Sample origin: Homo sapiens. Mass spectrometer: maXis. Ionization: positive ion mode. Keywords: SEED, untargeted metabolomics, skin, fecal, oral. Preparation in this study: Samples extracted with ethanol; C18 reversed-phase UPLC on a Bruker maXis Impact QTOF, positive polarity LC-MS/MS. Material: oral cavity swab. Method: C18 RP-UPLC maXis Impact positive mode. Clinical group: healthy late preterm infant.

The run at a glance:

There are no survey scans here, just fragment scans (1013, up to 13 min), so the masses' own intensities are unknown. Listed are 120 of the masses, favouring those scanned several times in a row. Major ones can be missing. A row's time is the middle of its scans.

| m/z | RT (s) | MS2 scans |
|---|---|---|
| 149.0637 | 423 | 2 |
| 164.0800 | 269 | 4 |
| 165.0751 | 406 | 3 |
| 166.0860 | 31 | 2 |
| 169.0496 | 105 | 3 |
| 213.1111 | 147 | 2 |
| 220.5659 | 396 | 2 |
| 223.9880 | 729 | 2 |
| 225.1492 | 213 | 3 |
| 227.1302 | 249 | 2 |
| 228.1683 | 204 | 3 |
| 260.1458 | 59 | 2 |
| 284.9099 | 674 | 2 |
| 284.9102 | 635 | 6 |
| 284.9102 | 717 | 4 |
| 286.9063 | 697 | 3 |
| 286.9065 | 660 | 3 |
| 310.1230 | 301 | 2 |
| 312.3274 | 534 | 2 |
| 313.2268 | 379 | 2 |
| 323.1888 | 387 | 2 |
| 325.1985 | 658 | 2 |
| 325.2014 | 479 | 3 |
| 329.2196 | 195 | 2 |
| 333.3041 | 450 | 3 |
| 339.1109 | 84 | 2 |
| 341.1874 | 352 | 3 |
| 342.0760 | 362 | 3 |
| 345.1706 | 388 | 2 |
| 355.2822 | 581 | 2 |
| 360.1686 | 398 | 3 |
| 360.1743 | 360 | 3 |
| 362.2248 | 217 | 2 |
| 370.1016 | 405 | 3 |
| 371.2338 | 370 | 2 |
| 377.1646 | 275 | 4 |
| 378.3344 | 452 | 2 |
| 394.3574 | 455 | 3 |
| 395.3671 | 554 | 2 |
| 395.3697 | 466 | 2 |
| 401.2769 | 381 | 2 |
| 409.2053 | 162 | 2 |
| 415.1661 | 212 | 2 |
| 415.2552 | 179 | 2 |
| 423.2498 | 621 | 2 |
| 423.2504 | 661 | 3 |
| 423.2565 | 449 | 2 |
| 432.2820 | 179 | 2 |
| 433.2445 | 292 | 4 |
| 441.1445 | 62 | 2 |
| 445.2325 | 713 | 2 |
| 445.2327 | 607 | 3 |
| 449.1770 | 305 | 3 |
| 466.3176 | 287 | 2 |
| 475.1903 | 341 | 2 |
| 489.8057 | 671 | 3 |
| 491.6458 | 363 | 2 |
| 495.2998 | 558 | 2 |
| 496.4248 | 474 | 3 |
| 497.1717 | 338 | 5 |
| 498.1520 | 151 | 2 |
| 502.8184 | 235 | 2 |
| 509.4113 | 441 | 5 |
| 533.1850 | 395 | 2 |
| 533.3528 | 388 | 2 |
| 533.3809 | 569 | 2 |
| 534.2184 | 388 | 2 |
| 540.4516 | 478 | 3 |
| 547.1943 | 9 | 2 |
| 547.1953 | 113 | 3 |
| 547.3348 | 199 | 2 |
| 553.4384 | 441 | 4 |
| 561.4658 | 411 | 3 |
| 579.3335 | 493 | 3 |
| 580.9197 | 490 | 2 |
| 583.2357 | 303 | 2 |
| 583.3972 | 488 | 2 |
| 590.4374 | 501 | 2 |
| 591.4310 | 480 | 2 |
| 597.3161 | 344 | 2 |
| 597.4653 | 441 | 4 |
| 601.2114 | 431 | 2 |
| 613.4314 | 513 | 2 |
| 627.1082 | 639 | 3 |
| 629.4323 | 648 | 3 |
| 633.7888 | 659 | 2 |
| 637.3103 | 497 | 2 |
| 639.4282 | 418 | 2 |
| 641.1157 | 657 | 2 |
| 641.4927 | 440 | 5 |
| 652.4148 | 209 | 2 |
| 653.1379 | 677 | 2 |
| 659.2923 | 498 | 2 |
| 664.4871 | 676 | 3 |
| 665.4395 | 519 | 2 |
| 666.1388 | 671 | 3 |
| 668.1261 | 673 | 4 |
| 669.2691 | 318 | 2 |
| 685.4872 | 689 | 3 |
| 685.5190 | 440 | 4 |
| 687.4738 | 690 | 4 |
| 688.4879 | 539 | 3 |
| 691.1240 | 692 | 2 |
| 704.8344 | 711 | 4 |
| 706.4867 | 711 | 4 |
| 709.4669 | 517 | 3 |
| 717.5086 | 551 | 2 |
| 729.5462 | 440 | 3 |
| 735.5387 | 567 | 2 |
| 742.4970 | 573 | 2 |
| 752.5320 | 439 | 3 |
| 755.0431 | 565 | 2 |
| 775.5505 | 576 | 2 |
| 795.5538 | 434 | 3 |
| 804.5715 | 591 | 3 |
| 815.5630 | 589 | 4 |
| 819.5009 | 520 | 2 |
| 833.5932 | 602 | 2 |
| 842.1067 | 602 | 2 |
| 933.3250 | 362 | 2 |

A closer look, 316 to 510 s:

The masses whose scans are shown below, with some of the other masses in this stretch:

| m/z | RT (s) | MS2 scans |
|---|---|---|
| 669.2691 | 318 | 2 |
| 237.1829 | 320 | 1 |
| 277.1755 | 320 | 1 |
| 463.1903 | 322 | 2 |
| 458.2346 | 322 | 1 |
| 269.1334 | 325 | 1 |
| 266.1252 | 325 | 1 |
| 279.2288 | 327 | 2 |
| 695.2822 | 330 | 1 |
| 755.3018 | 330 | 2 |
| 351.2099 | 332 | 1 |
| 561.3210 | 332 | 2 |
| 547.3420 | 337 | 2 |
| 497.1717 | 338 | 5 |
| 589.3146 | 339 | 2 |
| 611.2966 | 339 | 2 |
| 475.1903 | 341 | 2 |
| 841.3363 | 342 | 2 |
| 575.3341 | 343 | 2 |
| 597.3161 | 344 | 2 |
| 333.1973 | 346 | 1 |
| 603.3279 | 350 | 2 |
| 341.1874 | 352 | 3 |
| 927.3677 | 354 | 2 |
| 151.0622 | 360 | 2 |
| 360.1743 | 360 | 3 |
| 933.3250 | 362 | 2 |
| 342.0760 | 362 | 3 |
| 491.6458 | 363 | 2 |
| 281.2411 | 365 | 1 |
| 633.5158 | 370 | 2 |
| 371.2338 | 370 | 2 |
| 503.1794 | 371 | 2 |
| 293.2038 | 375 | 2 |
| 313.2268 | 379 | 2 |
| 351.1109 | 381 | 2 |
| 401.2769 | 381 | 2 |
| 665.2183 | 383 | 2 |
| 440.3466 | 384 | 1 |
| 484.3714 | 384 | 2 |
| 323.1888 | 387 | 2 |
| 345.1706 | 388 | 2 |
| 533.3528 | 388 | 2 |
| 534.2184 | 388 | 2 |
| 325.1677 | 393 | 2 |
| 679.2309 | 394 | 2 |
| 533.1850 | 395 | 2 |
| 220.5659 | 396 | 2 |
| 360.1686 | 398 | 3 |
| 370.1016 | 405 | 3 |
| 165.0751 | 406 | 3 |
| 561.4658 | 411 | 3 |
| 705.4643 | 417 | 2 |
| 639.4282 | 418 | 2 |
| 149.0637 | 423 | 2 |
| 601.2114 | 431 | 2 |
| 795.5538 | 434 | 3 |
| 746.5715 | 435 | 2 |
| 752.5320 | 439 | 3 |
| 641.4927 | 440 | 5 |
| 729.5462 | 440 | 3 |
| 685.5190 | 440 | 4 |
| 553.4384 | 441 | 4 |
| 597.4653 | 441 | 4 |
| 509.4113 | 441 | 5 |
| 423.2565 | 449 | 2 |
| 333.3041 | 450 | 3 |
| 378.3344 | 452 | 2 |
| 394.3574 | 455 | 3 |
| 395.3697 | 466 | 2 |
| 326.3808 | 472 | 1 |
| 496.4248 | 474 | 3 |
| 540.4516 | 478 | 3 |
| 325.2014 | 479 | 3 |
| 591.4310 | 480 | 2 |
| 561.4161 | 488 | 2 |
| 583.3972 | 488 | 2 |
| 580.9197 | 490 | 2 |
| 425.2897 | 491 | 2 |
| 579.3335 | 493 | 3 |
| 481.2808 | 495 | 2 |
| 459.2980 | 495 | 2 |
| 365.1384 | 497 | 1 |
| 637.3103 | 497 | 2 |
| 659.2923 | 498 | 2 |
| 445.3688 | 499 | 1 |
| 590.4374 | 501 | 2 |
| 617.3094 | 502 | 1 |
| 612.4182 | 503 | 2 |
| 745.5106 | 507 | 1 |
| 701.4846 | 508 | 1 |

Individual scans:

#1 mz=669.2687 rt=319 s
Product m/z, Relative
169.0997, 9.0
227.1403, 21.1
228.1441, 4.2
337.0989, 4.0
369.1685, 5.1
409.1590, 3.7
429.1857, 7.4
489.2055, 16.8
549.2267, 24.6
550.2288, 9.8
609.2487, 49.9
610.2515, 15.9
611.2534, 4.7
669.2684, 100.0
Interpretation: Best ion formula, uncertain: C30H46NaO15+. This scan alone may not settle the call.
Peak assignments: 669.2684: C30H46NaO15+ (precursor); 609.2487: C28H42NaO13+ (loss of C2H4O2); 549.2267: C26H38NaO11+; 489.2055: C24H34NaO9+; 429.1857: C22H30NaO7+; 409.1590: C13H29O14+; 369.1685: C20H26NaO5+; 227.1403: C14H20NaO+

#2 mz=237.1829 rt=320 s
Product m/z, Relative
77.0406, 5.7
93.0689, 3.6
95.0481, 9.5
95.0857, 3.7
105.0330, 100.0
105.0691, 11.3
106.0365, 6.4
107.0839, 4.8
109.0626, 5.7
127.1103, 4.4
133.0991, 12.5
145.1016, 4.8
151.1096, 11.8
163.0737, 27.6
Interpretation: Likely formula C15H24O2 ([M+H]+, ion C15H25O2+). This scan alone may not settle the call.
Peak assignments: 127.1103: C8H15O+; 107.0839: C8H11+; 105.0691: C8H9+; 105.0330: C7H5O+; 95.0481: C6H7O+; 77.0406: C6H5+

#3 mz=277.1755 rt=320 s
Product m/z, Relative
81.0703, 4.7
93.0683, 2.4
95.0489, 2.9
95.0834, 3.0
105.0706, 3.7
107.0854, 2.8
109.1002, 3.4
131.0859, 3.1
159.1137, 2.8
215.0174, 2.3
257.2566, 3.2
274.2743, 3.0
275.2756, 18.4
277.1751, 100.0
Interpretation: Composition C15H26NaO3+; not identified further. This scan alone may not settle the call.
Peak assignments: 277.1751: C15H26NaO3+ (precursor); 131.0859: C10H11+; 107.0854: C8H11+; 105.0706: C8H9+; 95.0489: C6H7O+; 81.0703: C6H9+

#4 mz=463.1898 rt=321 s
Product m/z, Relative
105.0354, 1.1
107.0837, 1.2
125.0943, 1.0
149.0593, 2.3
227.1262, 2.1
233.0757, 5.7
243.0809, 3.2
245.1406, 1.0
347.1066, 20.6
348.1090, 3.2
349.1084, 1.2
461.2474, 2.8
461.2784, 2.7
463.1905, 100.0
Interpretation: Best ion formula, uncertain: C22H32NaO9+. This scan alone may not settle the call.
Peak assignments: 463.1905: C22H32NaO9+ (precursor); 347.1066: C16H20NaO7+; 245.1406: C12H21O5+; 125.0943: C6H14NaO+; 105.0354: C7H5O+

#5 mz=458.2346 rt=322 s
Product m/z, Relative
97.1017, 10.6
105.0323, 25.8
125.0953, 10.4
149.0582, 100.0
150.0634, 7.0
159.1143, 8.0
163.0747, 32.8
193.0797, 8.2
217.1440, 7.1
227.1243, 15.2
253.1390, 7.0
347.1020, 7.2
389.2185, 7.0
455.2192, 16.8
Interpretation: Best ion formula, uncertain: C22H36NO9+. This scan alone may not settle the call.
Peak assignments: 389.2185: C19H33O8+ (loss of C3H3NO); 217.1440: C11H21O4+; 163.0747: C10H11O2+; 149.0582: C9H9O2+; 125.0953: C8H13O+; 105.0323: C7H5O+; 97.1017: C7H13+

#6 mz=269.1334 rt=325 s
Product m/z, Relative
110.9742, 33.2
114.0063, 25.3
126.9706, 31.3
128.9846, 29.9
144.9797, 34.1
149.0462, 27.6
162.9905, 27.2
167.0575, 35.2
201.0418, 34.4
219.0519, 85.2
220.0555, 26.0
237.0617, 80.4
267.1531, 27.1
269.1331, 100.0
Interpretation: Best ion formula, uncertain: C12H22NaO5+. Another ion of the same compound would help confirm this. Much of the strong signal is not assigned to this ion.

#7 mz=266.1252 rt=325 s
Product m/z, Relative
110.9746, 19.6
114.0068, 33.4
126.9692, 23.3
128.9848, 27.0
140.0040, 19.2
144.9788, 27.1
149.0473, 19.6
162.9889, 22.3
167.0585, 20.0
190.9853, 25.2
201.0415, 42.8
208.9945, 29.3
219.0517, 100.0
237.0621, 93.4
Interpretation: No formula scored well. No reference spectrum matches.

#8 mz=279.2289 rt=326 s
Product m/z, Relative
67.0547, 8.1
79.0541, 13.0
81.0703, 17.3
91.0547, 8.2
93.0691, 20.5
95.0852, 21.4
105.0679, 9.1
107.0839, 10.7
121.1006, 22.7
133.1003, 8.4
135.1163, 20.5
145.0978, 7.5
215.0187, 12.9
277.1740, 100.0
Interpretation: Best ion formula, uncertain: C18H31O2+. This scan alone may not settle the call.
Peak assignments: 135.1163: C10H15+; 133.1003: C10H13+; 121.1006: C9H13+; 107.0839: C8H11+; 95.0852: C7H11+; 93.0691: C7H9+; 91.0547: C7H7+; 81.0703: C6H9+; 79.0541: C6H7+; 67.0547: C5H7+

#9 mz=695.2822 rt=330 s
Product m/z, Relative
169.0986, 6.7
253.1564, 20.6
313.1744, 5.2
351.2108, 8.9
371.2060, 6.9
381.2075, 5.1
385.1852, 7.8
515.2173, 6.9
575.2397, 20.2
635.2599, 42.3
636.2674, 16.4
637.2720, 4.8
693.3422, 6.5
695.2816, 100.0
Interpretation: Best ion formula, uncertain: C32H48NaO15+.
Peak assignments: 695.2816: C32H48NaO15+ (precursor); 575.2397: C26H39O14+; 515.2173: C24H35O12+; 313.1744: C18H26NaO3+

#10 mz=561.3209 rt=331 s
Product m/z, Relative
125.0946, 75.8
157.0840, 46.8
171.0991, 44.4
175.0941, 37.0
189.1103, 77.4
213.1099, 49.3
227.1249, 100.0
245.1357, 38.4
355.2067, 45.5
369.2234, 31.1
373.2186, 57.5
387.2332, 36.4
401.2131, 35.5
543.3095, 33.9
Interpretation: Best ion formula, uncertain: C28H49O11+. This scan alone may not settle the call.
Peak assignments: 401.2131: C20H33O8+; 373.2186: C19H33O7+; 369.2234: C20H33O6+; 245.1357: C19H17+; 213.1099: C11H17O4+; 189.1103: C9H17O4+; 125.0946: C8H13O+

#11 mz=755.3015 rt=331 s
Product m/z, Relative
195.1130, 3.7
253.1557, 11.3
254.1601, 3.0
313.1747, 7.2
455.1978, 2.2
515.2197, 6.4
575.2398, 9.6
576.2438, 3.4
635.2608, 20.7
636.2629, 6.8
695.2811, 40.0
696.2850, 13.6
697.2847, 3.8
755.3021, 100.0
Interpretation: Neutral losses: C2H4O2 to 695.2811, C6H12O6 to 575.2398. No formula scored well. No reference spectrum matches. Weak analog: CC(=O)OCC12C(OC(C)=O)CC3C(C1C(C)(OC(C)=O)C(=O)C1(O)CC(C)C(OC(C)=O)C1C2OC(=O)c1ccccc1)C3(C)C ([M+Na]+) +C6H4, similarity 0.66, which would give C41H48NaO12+.

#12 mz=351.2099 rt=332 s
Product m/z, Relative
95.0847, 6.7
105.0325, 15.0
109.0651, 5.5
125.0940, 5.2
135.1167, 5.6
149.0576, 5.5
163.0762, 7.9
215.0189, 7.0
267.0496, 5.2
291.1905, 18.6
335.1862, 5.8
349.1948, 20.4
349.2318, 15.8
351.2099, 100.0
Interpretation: Neutral losses: C2H4O2 to 291.1905. No formula scored well. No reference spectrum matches.

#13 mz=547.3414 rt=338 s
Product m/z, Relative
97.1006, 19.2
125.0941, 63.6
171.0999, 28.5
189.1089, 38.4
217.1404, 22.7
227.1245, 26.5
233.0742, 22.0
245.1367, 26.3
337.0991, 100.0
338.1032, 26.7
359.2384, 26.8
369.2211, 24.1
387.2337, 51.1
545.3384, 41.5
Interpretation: Best ion formula, uncertain: C28H51O10+. This scan alone may not settle the call. Much of the strong signal is not assigned to this ion.

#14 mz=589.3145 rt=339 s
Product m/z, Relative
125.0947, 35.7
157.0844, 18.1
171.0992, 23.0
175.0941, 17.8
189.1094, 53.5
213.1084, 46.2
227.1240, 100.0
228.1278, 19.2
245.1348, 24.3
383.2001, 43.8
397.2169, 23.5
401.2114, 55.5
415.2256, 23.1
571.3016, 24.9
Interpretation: Neutral losses: H2O to 571.3016. No formula scored well. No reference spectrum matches.

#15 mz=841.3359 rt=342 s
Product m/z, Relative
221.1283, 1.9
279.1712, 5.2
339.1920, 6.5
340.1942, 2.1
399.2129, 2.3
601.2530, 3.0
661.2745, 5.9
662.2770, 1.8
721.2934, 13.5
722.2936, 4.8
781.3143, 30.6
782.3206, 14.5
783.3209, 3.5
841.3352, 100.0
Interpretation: Neutral losses: C2H4O2 to 781.3143, C6H12O6 to 661.2745. No formula scored well. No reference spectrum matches.

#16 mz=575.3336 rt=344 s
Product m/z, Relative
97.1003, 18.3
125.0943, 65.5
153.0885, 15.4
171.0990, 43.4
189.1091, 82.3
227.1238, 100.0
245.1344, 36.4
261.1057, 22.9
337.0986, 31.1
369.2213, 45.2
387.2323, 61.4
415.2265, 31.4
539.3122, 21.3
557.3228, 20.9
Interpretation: Neutral losses: H2O to 557.3228, 2 H2O to 539.3122. Low-mass fragments fit 97.1003 C7H13+. No formula scored well. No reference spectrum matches.

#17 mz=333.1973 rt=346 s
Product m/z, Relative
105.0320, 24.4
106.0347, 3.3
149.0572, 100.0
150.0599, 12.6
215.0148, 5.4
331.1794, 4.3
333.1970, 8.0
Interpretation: Best ion formula, uncertain: C18H28NaO4+. The selected precursor is its M+2 isotope peak.

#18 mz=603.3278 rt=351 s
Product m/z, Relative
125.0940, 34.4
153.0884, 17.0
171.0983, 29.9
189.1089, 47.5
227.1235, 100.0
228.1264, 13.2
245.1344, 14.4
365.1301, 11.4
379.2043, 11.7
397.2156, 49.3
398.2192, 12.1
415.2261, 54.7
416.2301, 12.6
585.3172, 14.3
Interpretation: Best ion formula, uncertain: C30H49O12+. The selected precursor is its M+2 isotope peak.

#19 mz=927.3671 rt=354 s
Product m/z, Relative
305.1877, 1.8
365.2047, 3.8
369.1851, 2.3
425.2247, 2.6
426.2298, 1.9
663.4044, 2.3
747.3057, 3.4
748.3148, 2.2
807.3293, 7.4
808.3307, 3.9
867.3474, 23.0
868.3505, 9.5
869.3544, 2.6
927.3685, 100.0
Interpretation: Neutral losses: C2H4O2 to 867.3474, C6H12O6 to 747.3057. No formula scored well. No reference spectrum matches.

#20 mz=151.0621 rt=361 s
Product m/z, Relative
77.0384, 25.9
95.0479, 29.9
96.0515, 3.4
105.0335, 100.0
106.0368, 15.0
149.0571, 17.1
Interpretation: Likely formula C6H6N4O ([M+H]+, ion C6H7N4O+). This scan alone may not settle the call.

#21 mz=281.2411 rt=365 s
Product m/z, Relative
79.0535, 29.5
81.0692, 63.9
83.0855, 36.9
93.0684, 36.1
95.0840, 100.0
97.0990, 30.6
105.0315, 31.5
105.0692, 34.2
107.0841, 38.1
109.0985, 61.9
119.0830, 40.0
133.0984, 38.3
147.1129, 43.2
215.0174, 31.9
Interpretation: No formula scored well. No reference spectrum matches.

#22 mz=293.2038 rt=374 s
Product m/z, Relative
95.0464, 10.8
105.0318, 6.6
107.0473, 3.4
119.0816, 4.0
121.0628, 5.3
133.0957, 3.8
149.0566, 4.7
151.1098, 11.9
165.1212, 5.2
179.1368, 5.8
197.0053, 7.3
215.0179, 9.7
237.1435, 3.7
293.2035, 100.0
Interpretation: Neutral losses: C4H8 to 237.1435. Low-mass fragments fit 133.0957 C5H13N2O2+. No formula scored well. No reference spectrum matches.

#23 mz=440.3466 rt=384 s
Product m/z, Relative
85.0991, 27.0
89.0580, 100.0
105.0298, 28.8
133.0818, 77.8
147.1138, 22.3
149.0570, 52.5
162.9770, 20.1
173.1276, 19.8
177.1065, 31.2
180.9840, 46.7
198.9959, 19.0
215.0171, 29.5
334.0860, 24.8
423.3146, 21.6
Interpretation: Low-mass fragments fit 89.0580 C4H9O2+. Possible markers: 89.0580 (polyethylene glycol unit). No formula scored well. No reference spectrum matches.

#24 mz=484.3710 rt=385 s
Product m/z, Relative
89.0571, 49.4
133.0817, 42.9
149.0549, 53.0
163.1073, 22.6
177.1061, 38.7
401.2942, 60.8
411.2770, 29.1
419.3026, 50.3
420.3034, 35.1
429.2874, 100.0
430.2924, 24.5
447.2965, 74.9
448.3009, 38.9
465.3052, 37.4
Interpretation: No formula scored well. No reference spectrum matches.

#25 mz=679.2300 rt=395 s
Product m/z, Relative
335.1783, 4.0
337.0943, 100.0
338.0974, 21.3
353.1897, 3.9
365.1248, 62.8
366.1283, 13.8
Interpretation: Candidate ion formulas, none certain: C43H35O8+ 0.10; C26H39N4O17+ 0.09. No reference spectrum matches.

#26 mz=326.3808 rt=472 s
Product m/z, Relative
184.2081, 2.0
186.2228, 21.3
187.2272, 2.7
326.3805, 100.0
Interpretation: [M]+ of C22H48N: Didecyl-dimethylammonium, CCCCCCCCCC[N+](C)(C)CCCCCCCCCC, or an isomer much like it. Likely class: Organonitrogen compounds.
Peak assignments: 326.3805: C22H48N+ (precursor); 186.2228: C12H28N+; 184.2081: C12H26N+

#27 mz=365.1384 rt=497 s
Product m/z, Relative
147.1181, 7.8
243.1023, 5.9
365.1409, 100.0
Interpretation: Likely formula C20H22O5 ([M+Na]+, ion C20H22NaO5+). Likely class: Benzene and substituted derivatives. This scan alone may not settle the call.
Structure candidates for C20H22O5 [M+Na]+, most likely first: Di(propylene glycol) dibenzoate, CC(COCC(C)OC(=O)c1ccccc1)OC(=O)c1ccccc1, p=0.23; 2-(2-benzoyloxypropoxy)propyl benzoate, CC(COC(=O)c1ccccc1)OCC(C)OC(=O)c1ccccc1, p=0.16; 3-(3-benzoyloxypropoxy)propyl benzoate, O=C(OCCCOCCCOC(=O)c1ccccc1)c1ccccc1, p=0.12; 2-(1-benzoyloxypropan-2-yloxy)propyl benzoate, CC(COC(=O)c1ccccc1)OC(C)COC(=O)c1ccccc1, p=0.05; not listed, p=0.44
Peak assignments: 147.1181: C11H15+

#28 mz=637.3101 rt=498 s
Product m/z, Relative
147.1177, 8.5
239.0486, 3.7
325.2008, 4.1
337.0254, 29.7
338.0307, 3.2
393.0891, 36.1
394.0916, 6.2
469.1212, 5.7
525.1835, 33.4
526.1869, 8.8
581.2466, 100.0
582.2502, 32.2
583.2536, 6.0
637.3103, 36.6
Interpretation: Neutral losses: C4H8 to 581.2466. Candidate ion formulas, none certain: C29H49O15+ 0.27. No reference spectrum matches.

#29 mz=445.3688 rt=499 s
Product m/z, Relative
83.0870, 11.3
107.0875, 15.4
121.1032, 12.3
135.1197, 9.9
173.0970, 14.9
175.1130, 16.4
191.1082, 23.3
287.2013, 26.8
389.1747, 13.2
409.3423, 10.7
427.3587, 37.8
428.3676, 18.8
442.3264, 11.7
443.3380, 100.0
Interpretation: Likely formula C29H48O3 ([M+H]+, ion C29H49O3+). Likely class: Steroids and steroid derivatives.
Peak assignments: 427.3587: C29H47O2+ (loss of H2O); 409.3423: C29H45O+ (loss of 2 H2O); 287.2013: C19H27O2+; 191.1082: C12H15O2+; 175.1130: C12H15O+; 173.0970: C12H13O+; 121.1032: C9H13+; 107.0875: C8H11+; 83.0870: C6H11+

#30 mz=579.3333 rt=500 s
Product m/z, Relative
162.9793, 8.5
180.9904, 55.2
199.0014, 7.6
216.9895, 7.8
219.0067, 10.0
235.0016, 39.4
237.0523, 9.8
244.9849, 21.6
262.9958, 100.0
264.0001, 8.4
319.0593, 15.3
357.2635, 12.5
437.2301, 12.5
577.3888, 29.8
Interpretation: Best ion formula, uncertain: C28H52O10P+. This scan alone may not settle the call.
Structure candidates for C28H51O10P [M+H]+, most likely first: CCCCOC(=O)CC(C(=O)OCCCC)P(=O)(OCCCC)C(CC(=O)OCCCC)C(=O)OCCCC (in silico), p=0.10; not listed, p=0.90
Peak assignments: 437.2301: C20H38O8P+; 357.2635: C20H37O5+; 244.9849: C8H6O7P+; 216.9895: C7H6O6P+; 180.9904: C4H6O6P+; 162.9793: C4H4O5P+

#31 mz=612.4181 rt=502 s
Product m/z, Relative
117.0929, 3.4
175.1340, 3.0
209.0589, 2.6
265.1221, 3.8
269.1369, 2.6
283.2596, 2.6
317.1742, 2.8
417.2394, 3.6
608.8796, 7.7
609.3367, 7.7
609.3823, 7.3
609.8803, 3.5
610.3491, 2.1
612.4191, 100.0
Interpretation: Low-mass fragments fit 117.0929 C6H13O2+. No formula scored well. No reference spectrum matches.

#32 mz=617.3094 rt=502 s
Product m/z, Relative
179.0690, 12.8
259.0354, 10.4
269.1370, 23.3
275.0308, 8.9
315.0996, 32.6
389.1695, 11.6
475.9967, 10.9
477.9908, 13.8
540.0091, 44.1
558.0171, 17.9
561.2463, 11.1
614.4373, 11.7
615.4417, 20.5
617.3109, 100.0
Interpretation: Neutral losses: C4H8 to 561.2463. No formula scored well. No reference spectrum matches.

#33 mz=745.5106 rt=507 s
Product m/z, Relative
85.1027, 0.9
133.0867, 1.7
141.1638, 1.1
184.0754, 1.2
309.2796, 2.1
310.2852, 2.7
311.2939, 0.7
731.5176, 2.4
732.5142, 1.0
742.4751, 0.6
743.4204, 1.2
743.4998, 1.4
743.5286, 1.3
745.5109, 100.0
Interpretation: Low-mass fragments fit 141.1638 C10H21+, 85.1027 C6H13+. No formula scored well. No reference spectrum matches.

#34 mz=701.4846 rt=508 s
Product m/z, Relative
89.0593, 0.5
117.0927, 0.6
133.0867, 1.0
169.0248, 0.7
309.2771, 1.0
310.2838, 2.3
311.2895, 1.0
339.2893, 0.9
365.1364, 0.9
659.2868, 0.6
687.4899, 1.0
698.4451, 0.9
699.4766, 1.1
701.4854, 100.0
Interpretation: [M+Na]+ of C36H70O11; a weak lead is CCCCCCCCC=CCCCCCCCC(=O)OCCOCCOCCOCCOCCOCCOCCOCCOCCO or something close to it. This scan alone may not settle the call.
Peak assignments: 701.4854: C36H70NaO11+ (precursor); 133.0867: C6H13O3+; 117.0927: C6H13O2+; 89.0593: C4H9O2+

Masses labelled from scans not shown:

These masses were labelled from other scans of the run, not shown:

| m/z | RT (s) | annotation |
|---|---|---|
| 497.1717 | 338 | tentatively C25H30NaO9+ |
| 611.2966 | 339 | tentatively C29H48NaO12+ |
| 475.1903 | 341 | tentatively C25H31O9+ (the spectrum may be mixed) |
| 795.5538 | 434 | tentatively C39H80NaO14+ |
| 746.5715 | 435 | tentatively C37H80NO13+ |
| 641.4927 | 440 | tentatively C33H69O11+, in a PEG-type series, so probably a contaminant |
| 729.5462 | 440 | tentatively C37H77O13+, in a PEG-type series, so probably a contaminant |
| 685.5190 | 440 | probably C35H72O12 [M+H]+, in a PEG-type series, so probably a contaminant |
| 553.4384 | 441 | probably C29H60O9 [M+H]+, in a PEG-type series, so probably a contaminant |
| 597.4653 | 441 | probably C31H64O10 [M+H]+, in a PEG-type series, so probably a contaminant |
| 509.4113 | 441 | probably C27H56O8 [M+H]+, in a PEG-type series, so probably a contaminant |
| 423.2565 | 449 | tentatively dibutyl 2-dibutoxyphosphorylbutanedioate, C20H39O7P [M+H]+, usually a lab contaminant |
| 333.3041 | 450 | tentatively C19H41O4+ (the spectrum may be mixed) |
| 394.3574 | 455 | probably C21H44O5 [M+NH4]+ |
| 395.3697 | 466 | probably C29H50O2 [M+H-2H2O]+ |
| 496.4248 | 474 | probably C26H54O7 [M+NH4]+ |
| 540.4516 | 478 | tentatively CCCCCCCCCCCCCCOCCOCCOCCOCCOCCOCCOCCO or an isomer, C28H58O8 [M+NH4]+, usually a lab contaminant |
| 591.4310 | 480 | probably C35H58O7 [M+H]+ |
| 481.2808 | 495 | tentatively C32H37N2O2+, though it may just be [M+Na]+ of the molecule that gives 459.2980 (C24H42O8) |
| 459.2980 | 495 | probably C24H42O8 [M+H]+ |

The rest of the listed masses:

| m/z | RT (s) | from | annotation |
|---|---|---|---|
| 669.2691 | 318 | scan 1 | tentatively C30H46NaO15+ |
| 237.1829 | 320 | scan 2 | probably C15H24O2 [M+H]+ |
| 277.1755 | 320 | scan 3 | probably C15H26NaO3+ |
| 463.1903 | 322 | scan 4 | tentatively C22H32NaO9+ |
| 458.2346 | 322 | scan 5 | tentatively C22H36NO9+ |
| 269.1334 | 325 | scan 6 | tentatively C12H22NaO5+ (the spectrum may be mixed) |
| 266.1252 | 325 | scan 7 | unknown |
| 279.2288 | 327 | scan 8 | tentatively C18H31O2+ |
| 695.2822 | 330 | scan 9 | tentatively C32H48NaO15+ |
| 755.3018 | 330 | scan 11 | unknown |
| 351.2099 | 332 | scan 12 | unknown |
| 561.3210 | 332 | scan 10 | tentatively C28H49O11+ |
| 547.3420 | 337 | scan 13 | tentatively C28H51O10+ (the spectrum may be mixed) |
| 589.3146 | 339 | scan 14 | unknown |
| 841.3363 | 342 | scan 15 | unknown |
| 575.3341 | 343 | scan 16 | unknown |
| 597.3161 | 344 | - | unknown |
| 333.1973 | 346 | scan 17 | perhaps an isotope peak of C18H28NaO4+ |
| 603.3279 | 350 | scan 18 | perhaps an isotope peak of C30H49O12+ |
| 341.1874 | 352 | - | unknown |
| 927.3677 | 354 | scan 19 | unknown |
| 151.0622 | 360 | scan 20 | probably C6H6N4O [M+H]+ |
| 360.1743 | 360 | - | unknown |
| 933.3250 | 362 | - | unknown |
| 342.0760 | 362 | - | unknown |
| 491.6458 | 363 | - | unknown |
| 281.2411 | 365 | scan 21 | unknown |
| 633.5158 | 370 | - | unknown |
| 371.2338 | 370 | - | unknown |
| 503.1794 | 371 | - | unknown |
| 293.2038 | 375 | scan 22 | unknown |
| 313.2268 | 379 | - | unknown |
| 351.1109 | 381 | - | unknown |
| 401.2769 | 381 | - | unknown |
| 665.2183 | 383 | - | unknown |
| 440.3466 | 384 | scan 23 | unknown |
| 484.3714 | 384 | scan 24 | unknown |
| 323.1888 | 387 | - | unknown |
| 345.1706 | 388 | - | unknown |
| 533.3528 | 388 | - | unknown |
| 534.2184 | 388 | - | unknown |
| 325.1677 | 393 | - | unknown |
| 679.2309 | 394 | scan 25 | unknown |
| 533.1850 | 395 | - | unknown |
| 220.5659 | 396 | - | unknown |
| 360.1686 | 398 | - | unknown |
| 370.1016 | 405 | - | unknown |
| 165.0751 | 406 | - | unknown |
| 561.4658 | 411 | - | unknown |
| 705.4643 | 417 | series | likely an ethoxylated polymer, in a series with steps of C2H4O |
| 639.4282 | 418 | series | likely an ethoxylated polymer, in a series with steps of C2H4O |
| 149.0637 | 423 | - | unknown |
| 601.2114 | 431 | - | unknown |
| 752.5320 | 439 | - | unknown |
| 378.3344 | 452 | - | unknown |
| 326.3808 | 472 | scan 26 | Didecyl-dimethylammonium or an isomer, C22H48N [M]+, usually a lab contaminant |
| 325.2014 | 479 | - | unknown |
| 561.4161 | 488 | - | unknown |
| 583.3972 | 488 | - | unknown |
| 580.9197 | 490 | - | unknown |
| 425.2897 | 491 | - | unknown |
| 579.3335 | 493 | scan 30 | tentatively C28H52O10P+ |
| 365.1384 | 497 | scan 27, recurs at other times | probably C20H22O5 [M+Na]+ (perhaps background, or a peak's tail) |
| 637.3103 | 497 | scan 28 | unknown |
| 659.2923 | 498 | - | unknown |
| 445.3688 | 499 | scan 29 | probably C29H48O3 [M+H]+ |
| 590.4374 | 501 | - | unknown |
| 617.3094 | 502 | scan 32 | unknown |
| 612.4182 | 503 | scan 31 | unknown |
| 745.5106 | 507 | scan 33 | unknown |
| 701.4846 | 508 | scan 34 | tentatively CCCCCCCCC=CCCCCCCCC(=O)OCCOCCOCCOCCOCCOCCOCCOCCOCCO or an isomer, C36H70O11 [M+Na]+, usually a lab contaminant |